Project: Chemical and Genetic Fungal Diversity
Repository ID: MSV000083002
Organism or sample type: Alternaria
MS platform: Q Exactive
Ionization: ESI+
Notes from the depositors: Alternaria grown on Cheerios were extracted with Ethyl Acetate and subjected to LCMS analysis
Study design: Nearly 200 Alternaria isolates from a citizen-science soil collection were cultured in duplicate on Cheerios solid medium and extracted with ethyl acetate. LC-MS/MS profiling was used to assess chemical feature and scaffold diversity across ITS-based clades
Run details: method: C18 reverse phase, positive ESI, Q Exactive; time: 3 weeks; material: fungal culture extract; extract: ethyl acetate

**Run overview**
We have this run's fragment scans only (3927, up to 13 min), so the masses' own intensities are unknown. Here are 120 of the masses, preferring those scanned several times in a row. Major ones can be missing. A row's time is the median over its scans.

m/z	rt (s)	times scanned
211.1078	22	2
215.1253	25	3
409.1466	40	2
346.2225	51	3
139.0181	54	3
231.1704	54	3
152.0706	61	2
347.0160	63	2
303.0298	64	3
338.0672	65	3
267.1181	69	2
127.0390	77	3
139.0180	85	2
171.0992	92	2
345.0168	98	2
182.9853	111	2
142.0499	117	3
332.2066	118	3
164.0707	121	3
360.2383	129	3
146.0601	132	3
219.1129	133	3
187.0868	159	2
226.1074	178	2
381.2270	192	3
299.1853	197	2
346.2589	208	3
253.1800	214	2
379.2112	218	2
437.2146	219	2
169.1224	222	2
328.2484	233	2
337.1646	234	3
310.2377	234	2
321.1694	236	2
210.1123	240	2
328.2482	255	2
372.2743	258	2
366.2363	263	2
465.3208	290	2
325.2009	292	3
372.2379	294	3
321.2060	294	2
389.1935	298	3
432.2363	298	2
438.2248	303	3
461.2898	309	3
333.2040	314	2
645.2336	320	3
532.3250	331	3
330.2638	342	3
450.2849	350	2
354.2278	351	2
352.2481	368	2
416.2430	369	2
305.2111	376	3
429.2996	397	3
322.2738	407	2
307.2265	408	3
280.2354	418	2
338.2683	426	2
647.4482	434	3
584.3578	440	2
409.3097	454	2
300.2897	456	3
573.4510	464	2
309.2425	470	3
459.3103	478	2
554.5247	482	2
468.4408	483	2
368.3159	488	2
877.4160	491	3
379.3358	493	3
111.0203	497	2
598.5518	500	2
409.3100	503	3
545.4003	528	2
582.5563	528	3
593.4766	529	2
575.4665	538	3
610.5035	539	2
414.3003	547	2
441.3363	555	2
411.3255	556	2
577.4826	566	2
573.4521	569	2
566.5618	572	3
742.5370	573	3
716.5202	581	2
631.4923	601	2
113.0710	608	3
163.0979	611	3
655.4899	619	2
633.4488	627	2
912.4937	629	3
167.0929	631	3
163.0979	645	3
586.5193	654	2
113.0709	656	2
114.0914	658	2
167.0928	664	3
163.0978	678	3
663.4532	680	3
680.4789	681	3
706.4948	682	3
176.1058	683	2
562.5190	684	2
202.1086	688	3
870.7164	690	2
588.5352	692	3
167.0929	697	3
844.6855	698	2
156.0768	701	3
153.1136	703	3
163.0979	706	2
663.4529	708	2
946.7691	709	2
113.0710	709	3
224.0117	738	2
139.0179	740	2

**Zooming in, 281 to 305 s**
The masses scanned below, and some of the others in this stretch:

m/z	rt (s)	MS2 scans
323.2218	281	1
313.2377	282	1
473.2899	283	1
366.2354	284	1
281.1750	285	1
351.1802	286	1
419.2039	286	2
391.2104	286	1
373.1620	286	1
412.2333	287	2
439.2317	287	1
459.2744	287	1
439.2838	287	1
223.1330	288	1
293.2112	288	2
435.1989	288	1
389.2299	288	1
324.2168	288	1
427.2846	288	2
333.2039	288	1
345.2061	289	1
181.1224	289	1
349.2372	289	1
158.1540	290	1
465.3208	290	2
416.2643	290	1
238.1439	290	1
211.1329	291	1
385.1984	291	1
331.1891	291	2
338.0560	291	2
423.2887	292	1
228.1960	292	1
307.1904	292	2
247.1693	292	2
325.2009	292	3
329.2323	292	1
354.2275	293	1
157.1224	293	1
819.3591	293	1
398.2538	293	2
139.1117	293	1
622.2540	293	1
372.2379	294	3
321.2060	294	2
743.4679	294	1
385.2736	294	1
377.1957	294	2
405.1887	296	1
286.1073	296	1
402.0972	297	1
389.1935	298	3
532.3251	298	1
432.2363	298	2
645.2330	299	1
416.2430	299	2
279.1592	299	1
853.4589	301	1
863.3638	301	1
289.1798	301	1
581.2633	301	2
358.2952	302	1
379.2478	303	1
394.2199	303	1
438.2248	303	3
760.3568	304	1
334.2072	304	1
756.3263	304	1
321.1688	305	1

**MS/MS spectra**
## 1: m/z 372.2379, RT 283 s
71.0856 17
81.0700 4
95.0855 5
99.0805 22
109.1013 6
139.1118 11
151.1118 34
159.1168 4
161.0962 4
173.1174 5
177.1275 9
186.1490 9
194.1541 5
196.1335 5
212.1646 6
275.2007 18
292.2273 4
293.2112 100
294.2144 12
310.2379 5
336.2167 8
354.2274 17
The ion is C19H34NO6+. Another ion of the same compound would help confirm this. Confidence 0.95.
Assigned peaks:
- 71.0856 C5H11+
- 81.0700 C6H9+
- 95.0855 C7H11+
- 99.0805 C6H11O+
- 109.1013 C8H13+
- 139.1118 C9H15O+
- 151.1118 C10H15O+
- 173.1174 C9H17O3+
- 177.1275 C12H17O+
- 186.1490 C10H20NO2+
- 194.1541 C12H20NO+
- 196.1335 C11H18NO2+
- 212.1646 C12H22NO2+
- 275.2007 C18H27O2+
- 292.2273 C18H30NO2+
- 293.2112 C18H29O3+
- 310.2379 C18H32NO3+
- 336.2167 C19H30NO4+
- 354.2274 C19H32NO5+

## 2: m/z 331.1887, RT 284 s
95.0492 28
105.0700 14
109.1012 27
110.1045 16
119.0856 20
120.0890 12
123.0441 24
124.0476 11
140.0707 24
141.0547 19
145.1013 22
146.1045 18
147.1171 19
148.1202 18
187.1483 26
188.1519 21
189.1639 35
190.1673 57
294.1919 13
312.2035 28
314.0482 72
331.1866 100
Ion formula probably C18H28NaO4+. Another ion of the same compound would help confirm this.

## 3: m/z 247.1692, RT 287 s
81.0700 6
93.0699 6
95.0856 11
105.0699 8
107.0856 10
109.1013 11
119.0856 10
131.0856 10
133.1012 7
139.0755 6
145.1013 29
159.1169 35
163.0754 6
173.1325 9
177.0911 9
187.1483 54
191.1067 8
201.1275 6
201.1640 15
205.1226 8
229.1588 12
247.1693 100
The ion is C16H23O2+. Confidence 1.00.
Assigned peaks:
- 81.0700 C6H9+
- 93.0699 C7H9+
- 95.0856 C7H11+
- 105.0699 C8H9+
- 107.0856 C8H11+
- 109.1013 C8H13+
- 119.0856 C9H11+
- 131.0856 C10H11+
- 139.0755 C8H11O2+
- 145.1013 C11H13+
- 159.1169 C12H15+
- 163.0754 C10H11O2+
- 173.1325 C13H17+
- 177.0911 C11H13O2+
- 187.1483 C14H19+
- 191.1067 C12H15O2+
- 201.1275 C14H17O+
- 201.1640 C15H21+
- 205.1226 C13H17O2+
- 229.1588 C16H21O+
- 247.1693 precursor

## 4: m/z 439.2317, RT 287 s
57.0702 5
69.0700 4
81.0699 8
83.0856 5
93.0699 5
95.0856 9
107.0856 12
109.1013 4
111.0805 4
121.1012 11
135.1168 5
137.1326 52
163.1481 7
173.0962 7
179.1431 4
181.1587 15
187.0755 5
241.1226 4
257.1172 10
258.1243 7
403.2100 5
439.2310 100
Ion C22H32N4NaO4+, likely [M+Na]+ of C22H32N4O4; structure open. Another ion of the same compound would help confirm this. Confidence 0.80.
Assigned peaks:
- 57.0702 C4H9+
- 69.0700 C5H9+
- 81.0699 C6H9+
- 83.0856 C6H11+
- 93.0699 C7H9+
- 95.0856 C7H11+
- 107.0856 C8H11+
- 109.1013 C8H13+
- 111.0805 C7H11O+
- 137.1326 C10H17+
- 163.1481 C12H19+
- 173.0962 C12H13O+
- 179.1431 C12H19O+
- 181.1587 C12H21O+
- 187.0755 C12H11O2+
- 241.1226 C16H17O2+
- 257.1172 C16H17O3+
- 258.1243 C14H16N3O2+
- 439.2310 precursor

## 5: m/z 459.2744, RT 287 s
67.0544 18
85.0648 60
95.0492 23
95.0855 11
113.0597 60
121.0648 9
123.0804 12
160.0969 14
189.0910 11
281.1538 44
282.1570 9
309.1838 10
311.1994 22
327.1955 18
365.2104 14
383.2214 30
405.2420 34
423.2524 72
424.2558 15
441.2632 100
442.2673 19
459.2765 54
Ion C27H39O6+, likely [M+H]+ of C27H38O6; structure open. Confidence 0.71.
Assigned peaks:
- 67.0544 C5H7+
- 85.0648 C5H9O+
- 95.0492 C6H7O+
- 95.0855 C7H11+
- 113.0597 C6H9O2+
- 121.0648 C8H9O+
- 123.0804 C8H11O+
- 189.0910 C12H13O2+
- 281.1538 C19H21O2+
- 327.1955 C21H27O3+
- 365.2104 C24H29O3+
- 383.2214 C24H31O4+
- 405.2420 C27H33O3+
- 423.2524 C27H35O4+
- 441.2632 C27H37O5+
- 459.2765 precursor

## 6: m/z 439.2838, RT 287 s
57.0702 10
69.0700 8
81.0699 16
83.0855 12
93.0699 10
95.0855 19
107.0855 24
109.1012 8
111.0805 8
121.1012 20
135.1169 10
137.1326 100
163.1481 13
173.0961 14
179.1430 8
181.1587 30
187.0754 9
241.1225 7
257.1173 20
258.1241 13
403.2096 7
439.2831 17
The ion is C28H39O4+. Confidence 0.97.
Assigned peaks:
- 57.0702 C4H9+
- 69.0700 C5H9+
- 81.0699 C6H9+
- 83.0855 C6H11+
- 93.0699 C7H9+
- 95.0855 C7H11+
- 107.0855 C8H11+
- 109.1012 C8H13+
- 111.0805 C7H11O+
- 137.1326 C10H17+
- 163.1481 C12H19+
- 173.0961 C12H13O+
- 179.1430 C12H19O+
- 181.1587 C12H21O+
- 187.0754 C12H11O2+
- 241.1225 C16H17O2+
- 257.1173 C16H17O3+
- 258.1241 C16H18O3+•
- 439.2831 precursor

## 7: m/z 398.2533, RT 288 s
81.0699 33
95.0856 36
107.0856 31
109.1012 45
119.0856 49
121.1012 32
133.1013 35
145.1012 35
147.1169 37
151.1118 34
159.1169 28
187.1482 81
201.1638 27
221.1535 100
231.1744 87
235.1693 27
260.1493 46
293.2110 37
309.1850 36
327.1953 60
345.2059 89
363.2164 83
The ion is C21H36NO6+. Confidence 0.95.
Assigned peaks:
- 81.0699 C6H9+
- 95.0856 C7H11+
- 107.0856 C8H11+
- 109.1012 C8H13+
- 119.0856 C9H11+
- 145.1012 C11H13+
- 151.1118 C10H15O+
- 159.1169 C12H15+
- 187.1482 C14H19+
- 201.1638 C15H21+
- 221.1535 C14H21O2+
- 231.1744 C16H23O+
- 235.1693 C15H23O2+
- 260.1493 C12H22NO5+
- 293.2110 C18H29O3+
- 309.1850 C21H25O2+
- 327.1953 C21H27O3+
- 345.2059 C21H29O4+
- 363.2164 C21H31O5+

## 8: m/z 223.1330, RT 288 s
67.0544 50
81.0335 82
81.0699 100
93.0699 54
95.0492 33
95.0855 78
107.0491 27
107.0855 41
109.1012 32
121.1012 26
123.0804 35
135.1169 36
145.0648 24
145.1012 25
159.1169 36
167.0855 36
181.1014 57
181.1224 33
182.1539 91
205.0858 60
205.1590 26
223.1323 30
The ion is C13H19O3+. Confidence 1.00.
Assigned peaks:
- 67.0544 C5H7+
- 81.0335 C5H5O+
- 81.0699 C6H9+
- 93.0699 C7H9+
- 95.0492 C6H7O+
- 95.0855 C7H11+
- 107.0491 C7H7O+
- 107.0855 C8H11+
- 109.1012 C8H13+
- 123.0804 C8H11O+
- 145.0648 C10H9O+
- 145.1012 C11H13+
- 159.1169 C12H15+
- 181.1224 C11H17O2+
- 223.1323 precursor

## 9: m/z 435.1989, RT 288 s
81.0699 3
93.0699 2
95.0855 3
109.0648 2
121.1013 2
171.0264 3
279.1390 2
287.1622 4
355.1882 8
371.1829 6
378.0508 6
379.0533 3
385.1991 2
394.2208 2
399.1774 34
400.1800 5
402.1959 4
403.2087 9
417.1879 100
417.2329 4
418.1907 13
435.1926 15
Ion C21H32NaO8+, likely [M+Na]+ of C21H32O8; structure open. Confidence 0.94.
Assigned peaks:
- 287.1622 C16H24NaO3+
- 355.1882 C20H28NaO4+
- 371.1829 C20H28NaO5+
- 417.1879 C21H30NaO7+

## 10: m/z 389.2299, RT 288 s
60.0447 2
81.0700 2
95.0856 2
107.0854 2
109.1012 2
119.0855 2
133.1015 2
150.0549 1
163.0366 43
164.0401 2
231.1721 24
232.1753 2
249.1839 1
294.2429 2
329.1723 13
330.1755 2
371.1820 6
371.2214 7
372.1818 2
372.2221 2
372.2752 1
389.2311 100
Ion C21H34NaO5+, likely [M+Na]+ of C21H34O5; structure open. Confidence 0.92.
Assigned peaks:
- 81.0700 C6H9+
- 95.0856 C7H11+
- 109.1012 C8H13+
- 119.0855 C9H11+
- 163.0366 C7H8NaO3+
- 231.1721 C14H24NaO+
- 329.1723 C18H26NaO4+
- 389.2311 precursor

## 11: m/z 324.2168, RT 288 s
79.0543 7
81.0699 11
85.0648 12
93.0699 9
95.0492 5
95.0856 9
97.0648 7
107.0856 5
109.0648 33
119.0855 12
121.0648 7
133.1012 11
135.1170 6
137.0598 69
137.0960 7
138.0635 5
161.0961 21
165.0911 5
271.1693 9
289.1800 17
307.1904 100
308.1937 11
Ion C18H30NO4+, likely [M+NH4]+ of C18H26O4; structure open. Confidence 0.93.
Assigned peaks:
- 79.0543 C6H7+
- 81.0699 C6H9+
- 85.0648 C5H9O+
- 93.0699 C7H9+
- 95.0492 C6H7O+
- 95.0856 C7H11+
- 97.0648 C6H9O+
- 107.0856 C8H11+
- 109.0648 C7H9O+
- 119.0855 C9H11+
- 121.0648 C8H9O+
- 137.0598 C8H9O2+
- 137.0960 C9H13O+
- 161.0961 C11H13O+
- 165.0911 C10H13O2+
- 271.1693 C18H23O2+
- 289.1800 C18H25O3+
- 307.1904 C18H27O4+

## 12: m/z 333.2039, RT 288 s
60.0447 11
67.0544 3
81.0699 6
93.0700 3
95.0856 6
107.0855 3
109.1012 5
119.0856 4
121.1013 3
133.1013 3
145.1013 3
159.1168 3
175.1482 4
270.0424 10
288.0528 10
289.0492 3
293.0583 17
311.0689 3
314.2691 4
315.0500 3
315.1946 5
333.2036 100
Ion C18H30NaO4+, likely [M+Na]+ of C18H30O4; structure open. A better scan would help confirm this. Confidence 0.82.
Assigned peaks:
- 67.0544 C5H7+
- 81.0699 C6H9+
- 93.0700 C7H9+
- 95.0856 C7H11+
- 107.0855 C8H11+
- 109.1012 C8H13+
- 119.0856 C9H11+
- 145.1013 C11H13+
- 159.1168 C12H15+
- 175.1482 C13H19+
- 333.2036 precursor

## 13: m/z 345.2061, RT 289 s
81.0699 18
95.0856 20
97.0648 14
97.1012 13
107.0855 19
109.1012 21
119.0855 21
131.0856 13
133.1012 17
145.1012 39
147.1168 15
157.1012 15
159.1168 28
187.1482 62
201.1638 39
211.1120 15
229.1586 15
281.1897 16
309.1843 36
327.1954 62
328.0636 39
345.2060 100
The ion is C21H29O4+. Confidence 1.00.
Assigned peaks:
- 81.0699 C6H9+
- 95.0856 C7H11+
- 97.0648 C6H9O+
- 97.1012 C7H13+
- 107.0855 C8H11+
- 109.1012 C8H13+
- 119.0855 C9H11+
- 131.0856 C10H11+
- 145.1012 C11H13+
- 157.1012 C12H13+
- 159.1168 C12H15+
- 187.1482 C14H19+
- 201.1638 C15H21+
- 211.1120 C15H15O+
- 229.1586 C16H21O+
- 281.1897 C20H25O+
- 309.1843 C21H25O2+
- 327.1954 C21H27O3+
- 345.2060 precursor

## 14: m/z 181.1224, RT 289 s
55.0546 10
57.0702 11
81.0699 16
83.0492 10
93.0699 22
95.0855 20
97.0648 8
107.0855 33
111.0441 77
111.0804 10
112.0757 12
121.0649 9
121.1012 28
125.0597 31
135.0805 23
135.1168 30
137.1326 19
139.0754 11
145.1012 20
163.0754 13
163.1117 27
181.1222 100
Ion C11H17O2+, likely [M+H]+ of C11H16O2; structure open. Confidence 0.83.
Assigned peaks:
- 55.0546 C4H7+
- 57.0702 C4H9+
- 81.0699 C6H9+
- 83.0492 C5H7O+
- 93.0699 C7H9+
- 95.0855 C7H11+
- 97.0648 C6H9O+
- 107.0855 C8H11+
- 111.0441 C6H7O2+
- 111.0804 C7H11O+
- 121.0649 C8H9O+
- 125.0597 C7H9O2+
- 135.0805 C9H11O+
- 137.1326 C10H17+
- 139.0754 C8H11O2+
- 145.1012 C11H13+
- 163.1117 C11H15O+
- 181.1222 precursor

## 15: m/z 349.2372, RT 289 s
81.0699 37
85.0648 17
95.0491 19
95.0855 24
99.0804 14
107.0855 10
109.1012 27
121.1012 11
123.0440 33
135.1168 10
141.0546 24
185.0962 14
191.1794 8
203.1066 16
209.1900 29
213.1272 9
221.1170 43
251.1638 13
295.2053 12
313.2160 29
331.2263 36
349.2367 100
The ion is C21H33O4+. Confidence 1.00.
Assigned peaks:
- 81.0699 C6H9+
- 85.0648 C5H9O+
- 95.0491 C6H7O+
- 95.0855 C7H11+
- 99.0804 C6H11O+
- 107.0855 C8H11+
- 109.1012 C8H13+
- 123.0440 C7H7O2+
- 141.0546 C7H9O3+
- 185.0962 C13H13O+
- 191.1794 C14H23+
- 203.1066 C13H15O2+
- 209.1900 C14H25O+
- 221.1170 C13H17O3+
- 251.1638 C15H23O3+
- 295.2053 C21H27O+
- 313.2160 C21H29O2+
- 331.2263 C21H31O3+
- 349.2367 precursor

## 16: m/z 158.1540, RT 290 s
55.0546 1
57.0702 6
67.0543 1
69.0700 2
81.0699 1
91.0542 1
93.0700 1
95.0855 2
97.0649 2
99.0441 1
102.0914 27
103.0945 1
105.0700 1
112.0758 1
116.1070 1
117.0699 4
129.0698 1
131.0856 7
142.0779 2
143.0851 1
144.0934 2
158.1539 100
Ion C9H20NO+, likely [M+H]+ of C9H19NO; structure open. Confidence 0.94.
Assigned peaks:
- 57.0702 C4H9+
- 69.0700 C5H9+
- 95.0855 C7H11+
- 102.0914 C5H12NO+
- 116.1070 C6H14NO+
- 158.1539 precursor

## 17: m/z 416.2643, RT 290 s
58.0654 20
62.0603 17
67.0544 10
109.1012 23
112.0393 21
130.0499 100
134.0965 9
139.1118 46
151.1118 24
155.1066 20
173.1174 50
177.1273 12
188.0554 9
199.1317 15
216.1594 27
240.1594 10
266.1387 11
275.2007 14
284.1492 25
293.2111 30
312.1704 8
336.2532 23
Ion C21H38NO7+, likely [M+H]+ of C21H37NO7; structure open. A better scan would help confirm this. Confidence 0.82.
Assigned peaks:
- 58.0654 C3H8N+
- 62.0603 C2H8NO+
- 67.0544 C5H7+
- 109.1012 C8H13+
- 112.0393 C5H6NO2+
- 130.0499 C5H8NO3+
- 134.0965 C9H12N+
- 139.1118 C9H15O+
- 151.1118 C10H15O+
- 155.1066 C9H15O2+
- 173.1174 C9H17O3+
- 177.1273 C12H17O+
- 188.0554 C7H10NO5+
- 216.1594 C11H22NO3+
- 240.1594 C13H22NO3+
- 275.2007 C18H27O2+
- 284.1492 C14H22NO5+
- 293.2111 C18H29O3+
- 336.2532 C20H34NO3+

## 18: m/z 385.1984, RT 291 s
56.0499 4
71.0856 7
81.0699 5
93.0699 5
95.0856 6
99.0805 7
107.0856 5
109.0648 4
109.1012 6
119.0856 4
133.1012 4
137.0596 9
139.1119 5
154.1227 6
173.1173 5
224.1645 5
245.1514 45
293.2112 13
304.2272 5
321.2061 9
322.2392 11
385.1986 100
Ion C21H30NaO5+, likely [M+Na]+ of C21H30O5; structure open. A better scan would help confirm this. Confidence 0.86.
Assigned peaks:
- 71.0856 C5H11+
- 81.0699 C6H9+
- 93.0699 C7H9+
- 95.0856 C7H11+
- 99.0805 C6H11O+
- 107.0856 C8H11+
- 109.0648 C7H9O+
- 109.1012 C8H13+
- 119.0856 C9H11+
- 137.0596 C8H9O2+
- 139.1119 C9H15O+
- 173.1173 C9H17O3+
- 245.1514 C14H22NaO2+
- 293.2112 C18H29O3+
- 321.2061 C19H29O4+
- 385.1986 precursor

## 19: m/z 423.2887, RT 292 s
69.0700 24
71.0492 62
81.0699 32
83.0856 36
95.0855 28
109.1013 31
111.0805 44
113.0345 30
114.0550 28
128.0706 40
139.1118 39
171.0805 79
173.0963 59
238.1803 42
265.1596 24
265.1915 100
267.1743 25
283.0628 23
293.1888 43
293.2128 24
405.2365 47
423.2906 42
Ion formula probably C28H39O3+. A better scan would help confirm this. Confidence 0.76.
Assigned peaks:
- 69.0700 C5H9+
- 71.0492 C4H7O+
- 81.0699 C6H9+
- 83.0856 C6H11+
- 95.0855 C7H11+
- 109.1013 C8H13+
- 111.0805 C7H11O+
- 139.1118 C9H15O+
- 171.0805 C12H11O+
- 173.0963 C12H13O+
- 265.1596 C19H21O+
- 267.1743 C19H23O+
- 423.2906 precursor

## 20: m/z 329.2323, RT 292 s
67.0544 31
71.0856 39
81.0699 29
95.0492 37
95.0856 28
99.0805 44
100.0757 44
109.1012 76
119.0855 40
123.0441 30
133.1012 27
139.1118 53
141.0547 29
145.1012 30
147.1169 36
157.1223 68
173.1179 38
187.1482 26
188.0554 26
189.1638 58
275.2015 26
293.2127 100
Ion C18H33O5+, likely [M+H]+ of C18H32O5; structure open. Confidence 0.80.
Assigned peaks:
- 67.0544 C5H7+
- 71.0856 C5H11+
- 81.0699 C6H9+
- 95.0492 C6H7O+
- 95.0856 C7H11+
- 99.0805 C6H11O+
- 109.1012 C8H13+
- 119.0855 C9H11+
- 123.0441 C7H7O2+
- 139.1118 C9H15O+
- 141.0547 C7H9O3+
- 145.1012 C11H13+
- 157.1223 C9H17O2+
- 173.1179 C9H17O3+
- 275.2015 C18H27O2+

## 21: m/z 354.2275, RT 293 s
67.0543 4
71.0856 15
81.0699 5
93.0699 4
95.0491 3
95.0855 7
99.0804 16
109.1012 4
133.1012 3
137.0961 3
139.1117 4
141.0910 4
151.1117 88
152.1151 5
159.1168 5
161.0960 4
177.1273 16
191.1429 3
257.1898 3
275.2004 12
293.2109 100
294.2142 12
Ion formula probably C19H32NO5+. Confidence 0.77.
Assigned peaks:
- 67.0543 C5H7+
- 71.0856 C5H11+
- 81.0699 C6H9+
- 95.0855 C7H11+
- 99.0804 C6H11O+
- 109.1012 C8H13+
- 139.1117 C9H15O+
- 151.1117 C10H15O+
- 159.1168 C12H15+
- 177.1273 C12H17O+
- 275.2004 C18H27O2+
- 293.2109 C18H29O3+

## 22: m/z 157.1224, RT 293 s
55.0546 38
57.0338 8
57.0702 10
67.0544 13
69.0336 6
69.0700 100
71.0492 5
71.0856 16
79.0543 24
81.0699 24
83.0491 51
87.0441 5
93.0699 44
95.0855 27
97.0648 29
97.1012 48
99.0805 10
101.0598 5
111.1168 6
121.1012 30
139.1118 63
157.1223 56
The ion is C9H17O2+. Confidence 1.00.
Assigned peaks:
- 55.0546 C4H7+
- 57.0338 C3H5O+
- 57.0702 C4H9+
- 67.0544 C5H7+
- 69.0336 C4H5O+
- 69.0700 C5H9+
- 71.0492 C4H7O+
- 71.0856 C5H11+
- 79.0543 C6H7+
- 81.0699 C6H9+
- 83.0491 C5H7O+
- 87.0441 C4H7O2+
- 93.0699 C7H9+
- 95.0855 C7H11+
- 97.0648 C6H9O+
- 97.1012 C7H13+
- 99.0805 C6H11O+
- 101.0598 C5H9O2+
- 111.1168 C8H15+
- 139.1118 C9H15O+
- 157.1223 precursor

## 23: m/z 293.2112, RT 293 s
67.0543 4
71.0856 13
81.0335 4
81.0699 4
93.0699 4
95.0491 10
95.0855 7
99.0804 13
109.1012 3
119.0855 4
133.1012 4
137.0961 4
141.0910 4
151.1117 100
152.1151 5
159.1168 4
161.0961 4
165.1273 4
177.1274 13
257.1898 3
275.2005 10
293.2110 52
The ion is C18H29O3+. Confidence 1.00.
Assigned peaks:
- 71.0856 C5H11+
- 81.0699 C6H9+
- 93.0699 C7H9+
- 95.0491 C6H7O+
- 95.0855 C7H11+
- 99.0804 C6H11O+
- 151.1117 C10H15O+
- 159.1168 C12H15+
- 165.1273 C11H17O+
- 177.1274 C12H17O+
- 275.2005 C18H27O2+
- 293.2110 precursor

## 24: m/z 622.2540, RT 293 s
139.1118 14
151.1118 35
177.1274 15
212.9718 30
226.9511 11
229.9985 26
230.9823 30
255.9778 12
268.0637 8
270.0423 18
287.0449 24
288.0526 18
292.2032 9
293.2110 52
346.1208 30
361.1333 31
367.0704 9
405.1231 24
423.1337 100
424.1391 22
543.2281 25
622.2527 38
Fragments with one fitting formula: 151.1118 C10H15O+, 139.1118 C9H15O+. Formula candidates: C32H42NNaO8P+, score 0.15.

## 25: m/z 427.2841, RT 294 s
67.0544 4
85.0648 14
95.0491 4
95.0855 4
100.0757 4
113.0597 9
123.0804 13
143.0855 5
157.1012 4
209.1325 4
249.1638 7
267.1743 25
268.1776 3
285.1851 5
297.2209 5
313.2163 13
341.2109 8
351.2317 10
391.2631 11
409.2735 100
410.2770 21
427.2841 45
The ion is C27H39O4+. Confidence 1.00.
Assigned peaks:
- 67.0544 C5H7+
- 85.0648 C5H9O+
- 95.0855 C7H11+
- 113.0597 C6H9O2+
- 123.0804 C8H11O+
- 143.0855 C11H11+
- 209.1325 C16H17+
- 249.1638 C19H21+
- 267.1743 C19H23O+
- 285.1851 C19H25O2+
- 297.2209 C21H29O+
- 313.2163 C21H29O2+
- 341.2109 C22H29O3+
- 351.2317 C24H31O2+
- 391.2631 C27H35O2+
- 409.2735 C27H37O3+
- 427.2841 precursor

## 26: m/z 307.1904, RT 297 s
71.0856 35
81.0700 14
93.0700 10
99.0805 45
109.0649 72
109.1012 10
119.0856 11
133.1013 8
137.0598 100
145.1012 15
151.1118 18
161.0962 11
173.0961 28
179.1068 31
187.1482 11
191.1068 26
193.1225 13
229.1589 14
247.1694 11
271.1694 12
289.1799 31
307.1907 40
Elutes with scan 11, and together they fit one molecule, C18H26O4, as [M+NH4]+ there and [M+H]+ here. The ion is then C18H27O4+.
Assigned peaks:
- 71.0856 C5H11+
- 81.0700 C6H9+
- 93.0700 C7H9+
- 99.0805 C6H11O+
- 109.0649 C7H9O+
- 109.1012 C8H13+
- 119.0856 C9H11+
- 137.0598 C8H9O2+
- 145.1012 C11H13+
- 151.1118 C10H15O+
- 161.0962 C11H13O+
- 173.0961 C12H13O+
- 179.1068 C11H15O2+
- 187.1482 C14H19+
- 191.1068 C12H15O2+
- 193.1225 C12H17O2+
- 229.1589 C16H21O+
- 247.1694 C16H23O2+
- 271.1694 C18H23O2+
- 289.1799 C18H25O3+
- 307.1907 precursor

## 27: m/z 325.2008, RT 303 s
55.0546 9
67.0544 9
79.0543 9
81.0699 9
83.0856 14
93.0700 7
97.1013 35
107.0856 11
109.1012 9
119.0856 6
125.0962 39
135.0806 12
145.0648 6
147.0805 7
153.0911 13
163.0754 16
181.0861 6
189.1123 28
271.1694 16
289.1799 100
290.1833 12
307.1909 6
Ion C18H29O5+, likely [M+H]+ of C18H28O5; structure open. Confidence 0.84.
Assigned peaks:
- 55.0546 C4H7+
- 67.0544 C5H7+
- 79.0543 C6H7+
- 81.0699 C6H9+
- 83.0856 C6H11+
- 93.0700 C7H9+
- 97.1013 C7H13+
- 107.0856 C8H11+
- 109.1012 C8H13+
- 119.0856 C9H11+
- 125.0962 C8H13O+
- 135.0806 C9H11O+
- 145.0648 C10H9O+
- 147.0805 C10H11O+
- 153.0911 C9H13O2+
- 163.0754 C10H11O2+
- 181.0861 C10H13O3+
- 189.1123 C9H17O4+
- 271.1694 C18H23O2+
- 289.1799 C18H25O3+
- 307.1909 C18H27O4+

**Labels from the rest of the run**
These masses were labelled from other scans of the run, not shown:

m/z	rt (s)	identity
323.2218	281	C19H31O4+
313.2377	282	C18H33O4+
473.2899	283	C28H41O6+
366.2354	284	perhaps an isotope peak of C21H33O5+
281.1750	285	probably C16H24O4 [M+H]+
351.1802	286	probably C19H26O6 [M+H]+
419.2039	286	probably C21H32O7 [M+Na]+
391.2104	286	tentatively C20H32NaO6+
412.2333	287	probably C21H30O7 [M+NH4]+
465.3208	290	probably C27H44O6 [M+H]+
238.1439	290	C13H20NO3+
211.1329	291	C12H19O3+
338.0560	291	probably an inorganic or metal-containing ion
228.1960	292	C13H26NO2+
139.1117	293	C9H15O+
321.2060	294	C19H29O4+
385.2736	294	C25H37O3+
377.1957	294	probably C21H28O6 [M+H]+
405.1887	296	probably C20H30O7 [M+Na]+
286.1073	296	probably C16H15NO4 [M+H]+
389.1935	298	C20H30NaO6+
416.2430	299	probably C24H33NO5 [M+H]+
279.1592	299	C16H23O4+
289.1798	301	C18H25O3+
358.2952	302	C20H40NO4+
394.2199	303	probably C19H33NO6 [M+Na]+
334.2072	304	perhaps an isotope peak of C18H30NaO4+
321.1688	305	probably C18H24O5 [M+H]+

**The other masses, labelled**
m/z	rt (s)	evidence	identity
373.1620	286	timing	probably [M+Na]+ of the molecule that gives 351.1802 (C19H26O6)
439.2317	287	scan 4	probably C22H32N4O4 [M+Na]+
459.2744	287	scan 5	probably C27H38O6 [M+H]+
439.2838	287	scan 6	C28H39O4+
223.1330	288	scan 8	C13H19O3+
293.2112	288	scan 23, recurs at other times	C18H29O3+ (perhaps background, or a peak's tail)
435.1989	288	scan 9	probably C21H32O8 [M+Na]+
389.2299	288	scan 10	probably C21H34O5 [M+Na]+
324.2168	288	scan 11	probably C18H26O4 [M+NH4]+
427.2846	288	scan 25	C27H39O4+
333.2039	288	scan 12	probably C18H30O4 [M+Na]+
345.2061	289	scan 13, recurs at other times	C21H29O4+ (perhaps background, or a peak's tail)
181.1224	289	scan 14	probably C11H16O2 [M+H]+
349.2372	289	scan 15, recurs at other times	C21H33O4+ (perhaps background, or a peak's tail)
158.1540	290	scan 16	probably C9H19NO [M+H]+
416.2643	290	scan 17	probably C21H37NO7 [M+H]+
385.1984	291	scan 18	probably C21H30O5 [M+Na]+
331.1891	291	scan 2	tentatively C18H28NaO4+
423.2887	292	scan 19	tentatively C28H39O3+
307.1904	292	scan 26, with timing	probably [M+H]+ of the molecule that gives 324.2168 (C18H26O4)
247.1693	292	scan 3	C16H23O2+
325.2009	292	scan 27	probably C18H28O5 [M+H]+
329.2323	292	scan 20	probably C18H32O5 [M+H]+
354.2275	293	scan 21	tentatively C19H32NO5+
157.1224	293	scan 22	C9H17O2+
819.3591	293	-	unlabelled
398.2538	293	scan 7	C21H36NO6+
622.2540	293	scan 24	unlabelled
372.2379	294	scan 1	probably C19H34NO6+
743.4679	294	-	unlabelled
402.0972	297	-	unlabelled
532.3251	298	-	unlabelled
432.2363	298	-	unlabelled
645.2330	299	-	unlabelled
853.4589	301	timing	probably [2M+Na]+ of the molecule that gives 416.2430 (C24H33NO5)
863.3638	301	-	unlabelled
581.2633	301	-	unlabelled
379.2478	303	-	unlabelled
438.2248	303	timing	probably [M+Na]+ of the molecule that gives 416.2430 (C24H33NO5)
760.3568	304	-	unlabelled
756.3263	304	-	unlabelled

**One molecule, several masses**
- At 286 s, 2 masses probably come from one molecule, C19H26O6: 351.1802 [M+H]+ and 373.1620 [M+Na]+.
- At 288 s, 2 masses probably come from one molecule, C18H26O4: 324.2168 [M+NH4]+ and 307.1904 [M+H]+.
- At 299 s, 3 masses probably come from one molecule, C24H33NO5: 416.2430 [M+H]+, 438.2248 [M+Na]+ and 853.4589 [2M+Na]+.